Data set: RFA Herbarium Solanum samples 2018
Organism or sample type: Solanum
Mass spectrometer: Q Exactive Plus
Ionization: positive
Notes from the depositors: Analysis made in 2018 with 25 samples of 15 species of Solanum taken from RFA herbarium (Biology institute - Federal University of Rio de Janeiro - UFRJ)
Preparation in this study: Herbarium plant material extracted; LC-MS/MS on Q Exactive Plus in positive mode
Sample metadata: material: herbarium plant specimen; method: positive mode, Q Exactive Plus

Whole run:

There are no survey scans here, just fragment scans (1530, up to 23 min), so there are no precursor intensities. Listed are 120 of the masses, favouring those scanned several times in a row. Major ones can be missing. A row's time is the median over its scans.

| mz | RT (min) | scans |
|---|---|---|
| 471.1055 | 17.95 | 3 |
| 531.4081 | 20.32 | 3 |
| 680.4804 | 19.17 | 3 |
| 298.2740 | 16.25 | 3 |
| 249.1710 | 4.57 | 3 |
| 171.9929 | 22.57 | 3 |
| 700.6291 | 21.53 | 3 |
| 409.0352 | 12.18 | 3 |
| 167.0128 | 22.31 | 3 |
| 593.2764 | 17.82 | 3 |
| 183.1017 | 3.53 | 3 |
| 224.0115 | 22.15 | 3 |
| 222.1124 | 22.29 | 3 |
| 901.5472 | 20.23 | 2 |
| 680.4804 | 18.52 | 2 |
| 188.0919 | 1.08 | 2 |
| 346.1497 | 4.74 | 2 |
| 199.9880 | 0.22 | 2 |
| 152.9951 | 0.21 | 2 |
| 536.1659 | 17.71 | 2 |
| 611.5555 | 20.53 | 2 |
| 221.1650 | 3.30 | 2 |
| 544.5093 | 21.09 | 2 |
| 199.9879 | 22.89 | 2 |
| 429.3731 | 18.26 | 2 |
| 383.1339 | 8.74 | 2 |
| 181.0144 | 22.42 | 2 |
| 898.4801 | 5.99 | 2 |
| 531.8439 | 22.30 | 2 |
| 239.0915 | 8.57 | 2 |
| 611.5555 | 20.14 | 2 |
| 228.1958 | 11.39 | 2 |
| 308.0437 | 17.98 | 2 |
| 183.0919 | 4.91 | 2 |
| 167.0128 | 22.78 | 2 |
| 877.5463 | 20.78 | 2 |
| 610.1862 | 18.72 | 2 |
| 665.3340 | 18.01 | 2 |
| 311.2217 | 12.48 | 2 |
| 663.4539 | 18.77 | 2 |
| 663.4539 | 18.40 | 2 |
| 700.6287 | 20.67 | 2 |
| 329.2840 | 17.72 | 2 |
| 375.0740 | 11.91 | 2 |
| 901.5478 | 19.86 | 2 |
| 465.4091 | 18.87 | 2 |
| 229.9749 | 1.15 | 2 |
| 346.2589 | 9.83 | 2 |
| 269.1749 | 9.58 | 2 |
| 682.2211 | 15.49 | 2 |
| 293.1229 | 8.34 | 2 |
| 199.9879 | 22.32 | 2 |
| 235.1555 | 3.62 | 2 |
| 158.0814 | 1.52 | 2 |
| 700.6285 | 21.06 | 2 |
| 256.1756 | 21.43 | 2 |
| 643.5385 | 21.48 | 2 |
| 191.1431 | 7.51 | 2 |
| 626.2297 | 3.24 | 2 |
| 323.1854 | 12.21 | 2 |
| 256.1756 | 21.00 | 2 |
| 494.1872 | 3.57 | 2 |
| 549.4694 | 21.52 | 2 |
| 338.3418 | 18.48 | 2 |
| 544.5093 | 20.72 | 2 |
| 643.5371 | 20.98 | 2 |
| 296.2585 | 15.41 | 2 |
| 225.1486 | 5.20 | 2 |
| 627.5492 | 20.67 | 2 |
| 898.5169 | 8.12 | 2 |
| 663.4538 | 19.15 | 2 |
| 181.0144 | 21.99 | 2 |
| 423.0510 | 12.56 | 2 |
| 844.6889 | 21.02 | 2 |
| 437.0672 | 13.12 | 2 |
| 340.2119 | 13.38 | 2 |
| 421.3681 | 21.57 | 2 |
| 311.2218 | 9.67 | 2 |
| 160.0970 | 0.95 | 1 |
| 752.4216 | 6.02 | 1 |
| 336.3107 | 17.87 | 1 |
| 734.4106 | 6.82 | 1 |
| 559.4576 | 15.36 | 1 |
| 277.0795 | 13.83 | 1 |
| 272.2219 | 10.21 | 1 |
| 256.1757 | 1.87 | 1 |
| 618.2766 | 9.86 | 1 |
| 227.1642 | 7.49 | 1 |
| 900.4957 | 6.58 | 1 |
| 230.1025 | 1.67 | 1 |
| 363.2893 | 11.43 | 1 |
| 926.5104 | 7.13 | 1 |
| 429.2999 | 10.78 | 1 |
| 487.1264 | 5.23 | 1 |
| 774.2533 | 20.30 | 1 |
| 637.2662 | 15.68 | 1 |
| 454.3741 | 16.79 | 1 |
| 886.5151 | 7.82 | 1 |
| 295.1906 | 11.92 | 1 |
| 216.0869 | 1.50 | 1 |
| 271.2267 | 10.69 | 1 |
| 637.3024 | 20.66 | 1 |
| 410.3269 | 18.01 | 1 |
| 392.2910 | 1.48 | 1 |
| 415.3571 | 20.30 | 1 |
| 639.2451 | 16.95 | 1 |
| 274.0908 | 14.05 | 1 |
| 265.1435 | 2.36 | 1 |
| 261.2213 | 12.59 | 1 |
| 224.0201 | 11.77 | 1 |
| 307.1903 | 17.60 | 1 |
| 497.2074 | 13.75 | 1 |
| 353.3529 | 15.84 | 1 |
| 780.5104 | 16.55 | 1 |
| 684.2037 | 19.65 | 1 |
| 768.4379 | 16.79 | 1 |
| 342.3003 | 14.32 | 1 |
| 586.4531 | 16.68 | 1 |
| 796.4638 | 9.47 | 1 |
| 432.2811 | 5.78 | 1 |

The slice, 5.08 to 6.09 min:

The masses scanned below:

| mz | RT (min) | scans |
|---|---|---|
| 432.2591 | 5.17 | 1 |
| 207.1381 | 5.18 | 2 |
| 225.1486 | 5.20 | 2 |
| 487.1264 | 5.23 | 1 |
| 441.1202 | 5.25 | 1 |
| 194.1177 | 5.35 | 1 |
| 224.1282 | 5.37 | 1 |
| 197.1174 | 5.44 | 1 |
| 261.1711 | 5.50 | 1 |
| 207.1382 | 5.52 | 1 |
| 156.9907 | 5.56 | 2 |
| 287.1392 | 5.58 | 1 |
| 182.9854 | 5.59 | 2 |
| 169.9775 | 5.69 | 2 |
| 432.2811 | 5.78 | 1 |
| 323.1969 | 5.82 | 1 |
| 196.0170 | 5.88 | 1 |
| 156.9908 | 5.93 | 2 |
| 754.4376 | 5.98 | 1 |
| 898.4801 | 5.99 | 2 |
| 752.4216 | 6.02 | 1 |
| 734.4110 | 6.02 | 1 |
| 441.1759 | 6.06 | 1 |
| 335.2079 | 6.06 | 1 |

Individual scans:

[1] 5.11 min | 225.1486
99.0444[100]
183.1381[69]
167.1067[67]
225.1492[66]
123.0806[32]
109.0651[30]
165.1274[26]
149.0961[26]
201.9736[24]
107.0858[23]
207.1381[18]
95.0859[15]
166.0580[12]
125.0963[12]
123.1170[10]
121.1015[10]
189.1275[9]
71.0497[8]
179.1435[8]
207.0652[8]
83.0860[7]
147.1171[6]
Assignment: Ion formula C13H21O3+; adduct and structure open.
Assigned peaks:
  71.0497 C4H7O+ (loss of C9H14O2)
  83.0860 C6H11+ (loss of C7H10O3)
  95.0859 C7H11+ (loss of C6H10O3)
  99.0444 C5H7O2+ (loss of C8H14O)
  107.0858 C8H11+ (loss of C5H10O3)
  109.0651 C7H9O+ (loss of C6H12O2)
  121.1015 C9H13+ (loss of C4H8O3)
  123.0806 C8H11O+ (loss of C5H10O2)
  123.1170 C9H15+ (loss of C4H6O3)
  125.0963 C8H13O+ (loss of C5H8O2)
  147.1171 C11H15+ (loss of C2H6O3)
  149.0961 C10H13O+ (loss of C3H8O2)
  165.1274 C11H17O+ (loss of C2H4O2)
  167.1067 C10H15O2+ (loss of C3H6O)
  179.1435 C12H19O+ (loss of CH2O2)
  183.1381 C11H19O2+ (loss of C2H2O)
  189.1275 C13H17O+ (loss of 2 H2O)
  207.1381 C13H19O2+ (loss of H2O)
  225.1492 C13H21O3+ (precursor)

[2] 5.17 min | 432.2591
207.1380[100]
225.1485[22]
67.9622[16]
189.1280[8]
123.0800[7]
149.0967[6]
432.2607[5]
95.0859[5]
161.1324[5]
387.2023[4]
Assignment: Likely formula C21H34O8 ([M+NH4]+, ion C21H38NO8+).
Assigned peaks:
  95.0859 C7H11+
  123.0800 C8H11O+
  149.0967 C10H13O+
  161.1324 C12H17+
  189.1280 C13H17O+
  207.1380 C13H19O2+
  225.1485 C13H21O3+
  387.2023 C19H31O8+ (loss of C2H7N)
  432.2607 C21H38NO8+ (precursor)

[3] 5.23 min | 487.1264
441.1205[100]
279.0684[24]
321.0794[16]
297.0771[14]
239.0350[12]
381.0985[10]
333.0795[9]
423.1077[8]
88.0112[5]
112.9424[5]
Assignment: Precursor loses CH2O2 to 441.1205. Candidate ion formulas, none certain: C24H24ClN2O7+ 0.24.

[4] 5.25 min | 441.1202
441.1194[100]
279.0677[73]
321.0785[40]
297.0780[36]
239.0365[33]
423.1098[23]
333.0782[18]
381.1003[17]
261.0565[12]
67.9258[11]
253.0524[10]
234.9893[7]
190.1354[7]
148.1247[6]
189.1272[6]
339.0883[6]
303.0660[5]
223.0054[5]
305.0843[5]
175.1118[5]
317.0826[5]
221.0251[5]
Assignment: Precursor loses H2O to 423.1098, C6H10O5 to 279.0677, C6H12O6 to 261.0565. Candidate ion formulas, none certain: C19H22N4NaO5S+ 0.11.

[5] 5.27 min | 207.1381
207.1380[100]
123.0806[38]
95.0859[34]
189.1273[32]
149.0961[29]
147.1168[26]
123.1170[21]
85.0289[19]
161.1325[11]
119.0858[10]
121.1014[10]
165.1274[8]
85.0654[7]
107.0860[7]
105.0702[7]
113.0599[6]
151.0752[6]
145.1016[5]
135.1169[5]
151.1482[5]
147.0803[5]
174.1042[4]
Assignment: Ion formula C13H19O2+; adduct and structure open.
Assigned peaks:
  85.0289 C4H5O2+ (loss of C9H14)
  85.0654 C5H9O+ (loss of C8H10O)
  95.0859 C7H11+ (loss of C6H8O2)
  105.0702 C8H9+ (loss of C5H10O2)
  107.0860 C8H11+ (loss of C5H8O2)
  113.0599 C6H9O2+ (loss of C7H10)
  119.0858 C9H11+ (loss of C4H8O2)
  121.1014 C9H13+ (loss of C4H6O2)
  123.0806 C8H11O+ (loss of C5H8O)
  123.1170 C9H15+ (loss of C4H4O2)
  135.1169 C10H15+ (loss of C3H4O2)
  145.1016 C11H13+ (loss of C2H6O2)
  147.0803 C10H11O+ (loss of C3H8O)
  147.1168 C11H15+ (loss of C2H4O2)
  149.0961 C10H13O+ (loss of C3H6O)
  151.0752 C9H11O2+ (loss of C4H8)
  151.1482 C11H19+ (loss of C2O2)
  161.1325 C12H17+ (loss of CH2O2)
  165.1274 C11H17O+ (loss of C2H2O)
  174.1042 C12H14O+•
  189.1273 C13H17O+ (loss of H2O)
  207.1380 C13H19O2+ (precursor)

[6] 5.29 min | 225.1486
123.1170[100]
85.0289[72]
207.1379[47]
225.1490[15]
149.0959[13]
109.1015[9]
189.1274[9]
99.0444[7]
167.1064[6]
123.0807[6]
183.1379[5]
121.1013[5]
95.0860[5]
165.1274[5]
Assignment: Ion formula C13H21O3+; adduct and structure open.
Assigned peaks:
  85.0289 C4H5O2+ (loss of C9H16O)
  95.0860 C7H11+ (loss of C6H10O3)
  99.0444 C5H7O2+ (loss of C8H14O)
  109.1015 C8H13+ (loss of C5H8O3)
  121.1013 C9H13+ (loss of C4H8O3)
  123.0807 C8H11O+ (loss of C5H10O2)
  123.1170 C9H15+ (loss of C4H6O3)
  149.0959 C10H13O+ (loss of C3H8O2)
  165.1274 C11H17O+ (loss of C2H4O2)
  167.1064 C10H15O2+ (loss of C3H6O)
  183.1379 C11H19O2+ (loss of C2H2O)
  189.1274 C13H17O+ (loss of 2 H2O)
  207.1379 C13H19O2+ (loss of H2O)
  225.1490 C13H21O3+ (precursor)

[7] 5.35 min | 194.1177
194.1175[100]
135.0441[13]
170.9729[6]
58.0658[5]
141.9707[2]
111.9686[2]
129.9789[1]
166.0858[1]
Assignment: Tentatively (4-carboxyphenyl)methyl-trimethylazanium, C[N+](C)(C)Cc1ccc(C(=O)O)cc1 or a related isomer (C11H16NO2, [M]+).
Assigned peaks:
  58.0658 C3H8N+ (loss of C8H8O2)
  135.0441 C8H7O2+ (loss of C3H9N)
  166.0858 C9H12NO2+ (loss of C2H4)
  194.1175 C11H16NO2+ (precursor)
Ranked candidates for C11H16NO2 [M]+:
  (4-carboxyphenyl)methyl-trimethylazanium, C[N+](C)(C)Cc1ccc(C(=O)O)cc1, p=34%
  (3-carboxyphenyl)methyl-trimethylazanium, C[N+](C)(C)Cc1cccc(C(=O)O)c1, p=6%
  other, p=60%

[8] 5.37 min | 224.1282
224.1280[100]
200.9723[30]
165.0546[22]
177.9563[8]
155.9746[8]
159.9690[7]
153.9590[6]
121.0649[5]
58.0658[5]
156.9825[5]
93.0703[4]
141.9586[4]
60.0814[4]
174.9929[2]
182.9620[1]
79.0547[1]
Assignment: Best ion formula, uncertain: C12H18NO3+.

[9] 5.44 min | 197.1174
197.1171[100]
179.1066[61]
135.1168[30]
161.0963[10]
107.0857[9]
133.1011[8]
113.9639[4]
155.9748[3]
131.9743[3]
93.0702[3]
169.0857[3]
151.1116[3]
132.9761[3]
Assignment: [M+H]+ of C11H16O3. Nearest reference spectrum Loliolide, CC1(C)CC(O)CC2(C)OC(=O)C=C12; the fit is partial, so an isomer is as likely.
Assigned peaks:
  93.0702 C7H9+ (loss of C4H8O3)
  107.0857 C8H11+ (loss of C3H6O3)
  133.1011 C10H13+ (loss of CH2O2 + H2O)
  135.1168 C10H15+ (loss of CH2O3)
  151.1116 C10H15O+ (loss of CH2O2)
  161.0963 C11H13O+ (loss of 2 H2O)
  179.1066 C11H15O2+ (loss of H2O)
  197.1171 C11H17O3+ (precursor)

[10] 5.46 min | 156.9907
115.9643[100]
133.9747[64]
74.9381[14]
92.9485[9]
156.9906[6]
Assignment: Reads as inorganic or metal-containing ion.

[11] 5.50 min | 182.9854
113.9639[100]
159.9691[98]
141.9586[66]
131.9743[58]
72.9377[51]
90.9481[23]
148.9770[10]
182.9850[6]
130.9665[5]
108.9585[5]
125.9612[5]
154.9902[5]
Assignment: Reads as inorganic or metal-containing ion.

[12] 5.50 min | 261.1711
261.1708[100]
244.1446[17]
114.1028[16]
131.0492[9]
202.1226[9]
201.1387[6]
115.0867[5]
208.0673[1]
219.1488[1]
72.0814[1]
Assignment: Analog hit: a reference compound | C=CC(=O)NCCCCN=C(N)N | [M+H]+ | delta +76.0313 | +C6H4. (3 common, 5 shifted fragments) So [M+H]+ of C14H20N4O. The scaffold is a hypothesis.
Assigned peaks:
  72.0814 C4H10N+ (loss of C10H11N3O)
  114.1028 C5H12N3+ (loss of C9H9NO)
  115.0867 C5H11N2O+ (loss of C9H10N2)
  131.0492 C9H7O+ (loss of C5H14N4)
  201.1387 C13H17N2+ (loss of CH4N2O)
  202.1226 C13H16NO+ (loss of CH5N3)
  219.1488 C13H19N2O+ (loss of CH2N2)
  244.1446 C14H18N3O+ (loss of NH3)
  261.1708 C14H21N4O+ (precursor)

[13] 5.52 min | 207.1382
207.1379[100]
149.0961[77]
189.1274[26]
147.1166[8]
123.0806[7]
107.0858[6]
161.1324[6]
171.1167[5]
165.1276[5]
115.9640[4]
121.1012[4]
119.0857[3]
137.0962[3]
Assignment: Ion formula C13H19O2+; adduct and structure open.
Assigned peaks:
  107.0858 C8H11+ (loss of C5H8O2)
  119.0857 C9H11+ (loss of C4H8O2)
  121.1012 C9H13+ (loss of C4H6O2)
  123.0806 C8H11O+ (loss of C5H8O)
  137.0962 C9H13O+ (loss of C4H6O)
  147.1166 C11H15+ (loss of C2H4O2)
  149.0961 C10H13O+ (loss of C3H6O)
  161.1324 C12H17+ (loss of CH2O2)
  165.1276 C11H17O+ (loss of C2H2O)
  171.1167 C13H15+ (loss of 2 H2O)
  189.1274 C13H17O+ (loss of H2O)
  207.1379 C13H19O2+ (precursor)

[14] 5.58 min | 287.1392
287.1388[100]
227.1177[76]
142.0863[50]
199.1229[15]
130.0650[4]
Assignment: Likely formula C16H18N2O3 ([M+H]+, ion C16H19N2O3+).
Assigned peaks:
  130.0650 C9H8N+ (loss of C7H11NO3)
  142.0863 C7H12NO2+ (loss of C9H7NO)
  199.1229 C13H15N2+ (loss of C3H4O3)
  227.1177 C14H15N2O+ (loss of C2H4O2)
  287.1388 C16H19N2O3+ (precursor)

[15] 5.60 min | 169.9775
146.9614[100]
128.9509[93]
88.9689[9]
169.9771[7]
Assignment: Reads as inorganic or metal-containing ion.

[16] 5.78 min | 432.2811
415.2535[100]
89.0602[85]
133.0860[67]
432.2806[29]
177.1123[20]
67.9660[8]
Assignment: Tentatively Nonaethylene glycol, OCCOCCOCCOCCOCCOCCOCCOCCOCCO (C18H38O10, [M+NH4]+).
Assigned peaks:
  89.0602 C4H9O2+
  133.0860 C6H13O3+
  177.1123 C8H17O4+
  415.2535 C18H39O10+ (loss of NH3)
  432.2806 C18H42NO10+ (precursor)
Ranked candidates for C18H38O10 [M+NH4]+:
  Nonaethylene glycol, OCCOCCOCCOCCOCCOCCOCCOCCOCCO, p=52%
  other, p=48%

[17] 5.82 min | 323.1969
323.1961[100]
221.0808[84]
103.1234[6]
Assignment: Likely formula C17H26N2O4 ([M+H]+, ion C17H27N2O4+). Likely class: Cinnamic acids and derivatives.
Assigned peaks:
  103.1234 C5H15N2+
  221.0808 C12H13O4+ (loss of C5H14N2)
  323.1961 C17H27N2O4+ (precursor)
Ranked candidates for C17H26N2O4 [M+H]+:
  COc1cc(C=CC(=O)NCCCCCN)cc(OC)c1OC (in silico), p=23%
  other, p=77%

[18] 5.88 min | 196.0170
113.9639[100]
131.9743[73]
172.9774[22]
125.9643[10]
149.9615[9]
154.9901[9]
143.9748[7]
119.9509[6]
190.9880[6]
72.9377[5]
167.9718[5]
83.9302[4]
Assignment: Reads as inorganic or metal-containing ion.

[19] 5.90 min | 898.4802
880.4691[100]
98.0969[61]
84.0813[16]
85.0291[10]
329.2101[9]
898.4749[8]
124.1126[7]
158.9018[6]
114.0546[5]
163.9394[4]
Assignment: Best ion formula, uncertain: C45H72NO17+.
Assigned peaks:
  84.0813 C5H10N+
  85.0291 C4H5O2+
  98.0969 C6H12N+
  114.0546 C5H8NO2+
  124.1126 C8H14N+
  880.4691 C45H70NO16+ (loss of H2O)
  898.4749 C45H72NO17+ (precursor)

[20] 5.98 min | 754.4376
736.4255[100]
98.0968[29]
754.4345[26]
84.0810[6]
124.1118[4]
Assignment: Likely formula C39H63NO13 ([M+H]+, ion C39H64NO13+). Likely class: Steroids and steroid derivatives.
Assigned peaks:
  84.0810 C5H10N+
  98.0968 C6H12N+
  124.1118 C8H14N+
  736.4255 C39H62NO12+ (loss of H2O)
  754.4345 C39H64NO13+ (precursor)

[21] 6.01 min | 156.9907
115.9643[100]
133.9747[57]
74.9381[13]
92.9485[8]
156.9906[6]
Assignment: Reads as inorganic or metal-containing ion.

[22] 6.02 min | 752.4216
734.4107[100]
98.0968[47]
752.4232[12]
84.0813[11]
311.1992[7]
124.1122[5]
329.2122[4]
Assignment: Best ion formula, uncertain: C39H62NO13+. Likely class: Steroids and steroid derivatives.
Assigned peaks:
  84.0813 C5H10N+
  98.0968 C6H12N+
  124.1122 C8H14N+
  329.2122 C21H29O3+
  734.4107 C39H60NO12+ (loss of H2O)
  752.4232 C39H62NO13+ (precursor)

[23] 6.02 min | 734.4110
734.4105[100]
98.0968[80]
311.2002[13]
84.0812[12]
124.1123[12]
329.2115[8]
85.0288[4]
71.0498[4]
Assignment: Candidate ion formulas, none certain: C39H60NO12+ 0.71. Under C39H60NO12+: peaks explained: 329.2115 C21H29O3+, 311.2002 C21H27O2+, 124.1123 C8H14N+, 98.0968 C6H12N+, 85.0288 C4H5O2+, 84.0812 C5H10N+, 71.0498 C4H7O+.

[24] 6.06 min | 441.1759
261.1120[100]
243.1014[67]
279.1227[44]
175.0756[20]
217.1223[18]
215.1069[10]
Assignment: Ion formula C21H29O10+; adduct and structure open.
Assigned peaks:
  175.0756 C11H11O2+
  215.1069 C14H15O2+
  217.1223 C14H17O2+
  243.1014 C15H15O3+ (loss of C6H14O7)
  261.1120 C15H17O4+ (loss of C6H12O6)
  279.1227 C15H19O5+ (loss of C6H10O5)

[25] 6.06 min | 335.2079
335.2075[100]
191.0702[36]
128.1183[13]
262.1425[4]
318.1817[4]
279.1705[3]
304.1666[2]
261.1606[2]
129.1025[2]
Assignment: Likely formula C17H26N4O3 ([M+H]+, ion C17H27N4O3+). Likely class: Cinnamic acids and derivatives.
Assigned peaks:
  128.1183 C6H14N3+
  129.1025 C6H13N2O+
  191.0702 C11H11O3+ (loss of C6H16N4)
  261.1606 C15H21N2O2+ (loss of C2H6N2O)
  262.1425 C13H18N4O2+•
  279.1705 C15H23N2O3+ (loss of C2H4N2)
  304.1666 C16H22N3O3+ (loss of CH5N)
  318.1817 C17H24N3O3+ (loss of NH3)
  335.2075 C17H27N4O3+ (precursor)
Ranked candidates for C17H26N4O3 [M+H]+:
  COc1ccc(C=CC(=O)NCCCCCN=C(N)N)cc1OC, p=24%
  COc1ccc(C=CC(=O)NCCCCN(C)C(=N)N)cc1OC (in silico), p=14%
  other, p=62%

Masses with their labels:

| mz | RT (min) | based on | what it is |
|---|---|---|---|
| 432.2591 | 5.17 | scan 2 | probably C21H34O8 [M+NH4]+ |
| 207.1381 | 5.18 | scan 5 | C13H19O2+ |
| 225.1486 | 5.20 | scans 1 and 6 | C13H21O3+ |
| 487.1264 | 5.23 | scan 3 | unassigned |
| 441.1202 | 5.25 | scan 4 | unassigned |
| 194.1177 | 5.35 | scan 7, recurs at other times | tentatively (4-carboxyphenyl)methyl-trimethylazanium or an isomer, C11H16NO2 [M]+, usually a lab contaminant (perhaps background, or a peak's tail) |
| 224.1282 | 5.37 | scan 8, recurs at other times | tentatively C12H18NO3+ (perhaps background, or a peak's tail) |
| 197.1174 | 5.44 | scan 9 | tentatively Loliolide or an isomer, C11H16O3 [M+H]+ |
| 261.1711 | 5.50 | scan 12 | probably C14H20N4O [M+H]+ |
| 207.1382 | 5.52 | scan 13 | C13H19O2+ |
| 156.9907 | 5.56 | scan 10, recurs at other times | probably an inorganic or metal-containing ion (perhaps background, or a peak's tail) |
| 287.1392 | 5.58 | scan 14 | probably C16H18N2O3 [M+H]+ |
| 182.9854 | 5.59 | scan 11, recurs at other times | probably an inorganic or metal-containing ion (perhaps background, or a peak's tail) |
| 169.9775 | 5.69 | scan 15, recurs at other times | probably an inorganic or metal-containing ion (perhaps background, or a peak's tail) |
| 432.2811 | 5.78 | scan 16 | tentatively Nonaethylene glycol, C18H38O10 [M+NH4]+, usually a lab contaminant |
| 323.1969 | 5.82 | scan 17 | probably C17H26N2O4 [M+H]+ |
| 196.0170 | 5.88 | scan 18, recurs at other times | probably an inorganic or metal-containing ion (perhaps background, or a peak's tail) |
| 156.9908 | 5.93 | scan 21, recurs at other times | probably an inorganic or metal-containing ion (perhaps background, or a peak's tail) |
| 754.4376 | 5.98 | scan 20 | probably C39H63NO13 [M+H]+ |
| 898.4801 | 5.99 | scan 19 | tentatively C45H72NO17+ |
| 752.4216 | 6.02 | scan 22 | tentatively C39H62NO13+ |
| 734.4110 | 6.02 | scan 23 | unassigned |
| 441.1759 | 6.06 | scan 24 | C21H29O10+ |
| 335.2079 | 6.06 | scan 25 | probably C17H26N4O3 [M+H]+ |